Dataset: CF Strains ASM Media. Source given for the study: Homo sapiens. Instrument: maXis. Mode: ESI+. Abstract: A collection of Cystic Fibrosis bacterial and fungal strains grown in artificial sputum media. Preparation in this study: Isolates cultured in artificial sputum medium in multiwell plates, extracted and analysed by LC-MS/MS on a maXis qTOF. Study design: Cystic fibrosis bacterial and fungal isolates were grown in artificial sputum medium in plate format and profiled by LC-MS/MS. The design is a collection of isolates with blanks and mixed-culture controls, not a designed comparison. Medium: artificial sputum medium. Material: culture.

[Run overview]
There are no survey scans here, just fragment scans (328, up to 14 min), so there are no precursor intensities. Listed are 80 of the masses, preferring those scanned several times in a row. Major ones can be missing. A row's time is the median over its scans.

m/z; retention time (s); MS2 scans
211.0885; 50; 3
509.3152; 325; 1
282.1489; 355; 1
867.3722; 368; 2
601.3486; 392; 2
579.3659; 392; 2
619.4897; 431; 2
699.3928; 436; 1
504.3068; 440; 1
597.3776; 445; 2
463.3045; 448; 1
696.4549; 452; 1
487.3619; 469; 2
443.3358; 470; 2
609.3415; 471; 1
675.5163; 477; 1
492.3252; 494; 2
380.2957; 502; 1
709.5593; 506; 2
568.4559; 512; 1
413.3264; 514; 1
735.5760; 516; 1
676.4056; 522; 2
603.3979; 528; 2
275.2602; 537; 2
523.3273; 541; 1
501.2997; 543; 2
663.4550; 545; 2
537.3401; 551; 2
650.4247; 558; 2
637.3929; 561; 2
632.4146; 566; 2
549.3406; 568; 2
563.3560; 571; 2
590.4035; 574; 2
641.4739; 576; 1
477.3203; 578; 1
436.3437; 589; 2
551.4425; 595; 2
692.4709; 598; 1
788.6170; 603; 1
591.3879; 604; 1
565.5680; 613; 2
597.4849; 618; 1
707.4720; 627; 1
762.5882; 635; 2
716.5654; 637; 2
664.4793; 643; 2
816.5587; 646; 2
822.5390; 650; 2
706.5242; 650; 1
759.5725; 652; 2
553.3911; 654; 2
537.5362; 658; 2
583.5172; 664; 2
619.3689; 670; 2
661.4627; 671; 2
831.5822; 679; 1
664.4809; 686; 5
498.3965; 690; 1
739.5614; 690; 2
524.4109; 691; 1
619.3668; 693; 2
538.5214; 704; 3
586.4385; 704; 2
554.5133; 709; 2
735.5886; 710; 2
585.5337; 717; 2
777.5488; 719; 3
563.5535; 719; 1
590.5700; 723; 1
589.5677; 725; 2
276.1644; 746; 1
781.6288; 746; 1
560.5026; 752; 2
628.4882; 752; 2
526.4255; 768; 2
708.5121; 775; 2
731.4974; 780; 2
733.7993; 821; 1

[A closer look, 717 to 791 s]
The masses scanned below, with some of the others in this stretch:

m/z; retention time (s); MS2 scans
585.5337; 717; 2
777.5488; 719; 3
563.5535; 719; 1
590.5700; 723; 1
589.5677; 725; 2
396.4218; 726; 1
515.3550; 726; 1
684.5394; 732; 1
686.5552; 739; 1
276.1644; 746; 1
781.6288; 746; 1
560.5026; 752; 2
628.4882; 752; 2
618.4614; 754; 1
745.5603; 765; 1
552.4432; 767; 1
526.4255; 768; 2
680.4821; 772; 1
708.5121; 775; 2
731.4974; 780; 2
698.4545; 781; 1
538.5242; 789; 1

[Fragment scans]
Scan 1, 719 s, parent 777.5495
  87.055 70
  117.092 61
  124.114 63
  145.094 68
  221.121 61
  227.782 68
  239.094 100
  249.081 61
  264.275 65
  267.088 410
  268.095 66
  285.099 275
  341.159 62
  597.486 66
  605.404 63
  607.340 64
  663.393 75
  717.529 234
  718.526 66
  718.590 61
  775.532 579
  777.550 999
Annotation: Losses from the precursor: C2H4O2 to 717.529, C6H12O6 to 597.486. Low-mass fragments fit 117.092 C6H13O2+, 87.055 C3H7N2O+. No formula scored well. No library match.

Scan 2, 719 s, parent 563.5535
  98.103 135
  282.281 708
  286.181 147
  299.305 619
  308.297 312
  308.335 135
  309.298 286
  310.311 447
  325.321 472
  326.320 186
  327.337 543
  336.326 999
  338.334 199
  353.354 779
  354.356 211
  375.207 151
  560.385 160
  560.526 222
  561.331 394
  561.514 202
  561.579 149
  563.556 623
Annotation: Possibly a dimer of the ion at 282.281. Formula candidates: C36H71N2O2+, score 0.20. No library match.

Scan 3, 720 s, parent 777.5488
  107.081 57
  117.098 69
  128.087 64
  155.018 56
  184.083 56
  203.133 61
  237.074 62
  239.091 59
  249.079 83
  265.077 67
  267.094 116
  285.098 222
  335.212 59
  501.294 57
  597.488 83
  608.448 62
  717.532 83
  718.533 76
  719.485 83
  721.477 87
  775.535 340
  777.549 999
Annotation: Losses from the precursor: C6H12O6 to 597.488. Low-mass fragments fit 107.081 C3H11N2O2+. No formula scored well. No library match.

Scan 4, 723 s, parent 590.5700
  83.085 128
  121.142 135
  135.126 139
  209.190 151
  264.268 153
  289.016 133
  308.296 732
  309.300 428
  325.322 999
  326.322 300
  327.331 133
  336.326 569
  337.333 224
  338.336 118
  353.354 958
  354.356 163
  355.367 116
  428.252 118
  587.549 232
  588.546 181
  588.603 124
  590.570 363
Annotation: Tentatively Ethylene dioleamide, CCCCCCCCC=CCCCCCCCC(=O)NCCNC(=O)CCCCCCCC=CCCCCCCCC or a related isomer (C38H72N2O2, [M+H]+). What was isolated is the M+1 isotope of that ion. Estimated probability 0.66.

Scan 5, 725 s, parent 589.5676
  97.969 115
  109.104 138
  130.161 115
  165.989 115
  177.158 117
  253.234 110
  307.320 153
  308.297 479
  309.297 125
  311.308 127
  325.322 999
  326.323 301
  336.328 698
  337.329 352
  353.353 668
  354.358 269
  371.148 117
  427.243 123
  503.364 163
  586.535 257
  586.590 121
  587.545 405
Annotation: Tentatively Ethylene dioleamide, CCCCCCCCC=CCCCCCCCC(=O)NCCNC(=O)CCCCCCCC=CCCCCCCCC or a related isomer (C38H72N2O2, [M+H]+). Estimated probability 0.58.
Annotated peaks: 308.297 C20H38NO+; 311.308 C19H39N2O+; 325.322 C20H41N2O+; 336.328 C22H42NO+; 353.353 C22H45N2O+
Chance of each structure for C38H72N2O2 [M+H]+: Ethylene dioleamide, CCCCCCCCC=CCCCCCCCC(=O)NCCNC(=O)CCCCCCCC=CCCCCCCCC: 0.14; other: 0.86

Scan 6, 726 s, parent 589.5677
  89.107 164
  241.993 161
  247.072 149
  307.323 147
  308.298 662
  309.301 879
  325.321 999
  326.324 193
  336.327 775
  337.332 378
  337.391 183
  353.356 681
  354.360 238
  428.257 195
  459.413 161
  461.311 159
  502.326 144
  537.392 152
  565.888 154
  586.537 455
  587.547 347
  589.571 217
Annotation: [M+H]+ of C38H72N2O2; probably Ethylene dioleamide, CCCCCCCCC=CCCCCCCCC(=O)NCCNC(=O)CCCCCCCC=CCCCCCCCC or a near isomer.

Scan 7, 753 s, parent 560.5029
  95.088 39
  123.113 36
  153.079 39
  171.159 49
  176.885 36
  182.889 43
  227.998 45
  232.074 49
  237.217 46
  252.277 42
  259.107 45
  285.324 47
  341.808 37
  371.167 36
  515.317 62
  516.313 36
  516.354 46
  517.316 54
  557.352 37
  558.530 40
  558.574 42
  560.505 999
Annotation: The ion is C34H67NNaO3+. This ion alone may not settle the call.

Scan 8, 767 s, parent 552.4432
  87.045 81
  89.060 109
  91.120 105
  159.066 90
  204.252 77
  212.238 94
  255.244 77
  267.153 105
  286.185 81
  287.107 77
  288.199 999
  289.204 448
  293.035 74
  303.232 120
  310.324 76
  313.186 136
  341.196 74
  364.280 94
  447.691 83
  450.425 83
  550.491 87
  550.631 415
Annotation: Low-mass fragments fit 89.060 C4H9O2+, 87.045 C4H7O2+. No formula scored well. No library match.

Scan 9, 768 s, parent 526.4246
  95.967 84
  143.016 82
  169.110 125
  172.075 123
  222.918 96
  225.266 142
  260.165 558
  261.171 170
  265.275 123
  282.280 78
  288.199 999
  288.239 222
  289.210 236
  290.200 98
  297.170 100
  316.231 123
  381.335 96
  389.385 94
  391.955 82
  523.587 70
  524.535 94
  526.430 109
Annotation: Tentative composition C34H56NO3+. Some main peaks are unassigned, so the spectrum may be mixed.

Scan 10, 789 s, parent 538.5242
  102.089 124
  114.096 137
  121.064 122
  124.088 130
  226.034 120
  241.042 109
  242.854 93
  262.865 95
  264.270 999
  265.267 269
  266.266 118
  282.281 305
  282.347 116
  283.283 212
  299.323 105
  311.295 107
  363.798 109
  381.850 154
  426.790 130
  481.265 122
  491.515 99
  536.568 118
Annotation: Tentative composition C34H68NO3+. This scan alone may not settle the call.

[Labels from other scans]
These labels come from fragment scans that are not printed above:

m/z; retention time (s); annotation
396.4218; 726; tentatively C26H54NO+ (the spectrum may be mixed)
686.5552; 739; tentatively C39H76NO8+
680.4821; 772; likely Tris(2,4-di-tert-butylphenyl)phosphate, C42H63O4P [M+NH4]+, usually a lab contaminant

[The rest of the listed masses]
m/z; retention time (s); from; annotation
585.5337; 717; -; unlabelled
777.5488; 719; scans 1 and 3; unlabelled
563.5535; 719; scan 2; unlabelled
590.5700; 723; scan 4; perhaps an isotope peak of C38H73N2O2+
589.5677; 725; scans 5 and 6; likely Ethylene dioleamide or an isomer, C38H72N2O2 [M+H]+, usually a lab contaminant
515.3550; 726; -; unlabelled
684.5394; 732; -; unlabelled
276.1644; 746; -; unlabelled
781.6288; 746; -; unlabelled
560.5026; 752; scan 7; probably C34H67NNaO3+
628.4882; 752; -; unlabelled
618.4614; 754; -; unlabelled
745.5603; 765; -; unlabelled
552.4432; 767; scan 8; unlabelled
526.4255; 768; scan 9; tentatively C34H56NO3+ (the spectrum may be mixed)
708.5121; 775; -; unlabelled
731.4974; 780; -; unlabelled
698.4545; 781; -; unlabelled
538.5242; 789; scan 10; tentatively C34H68NO3+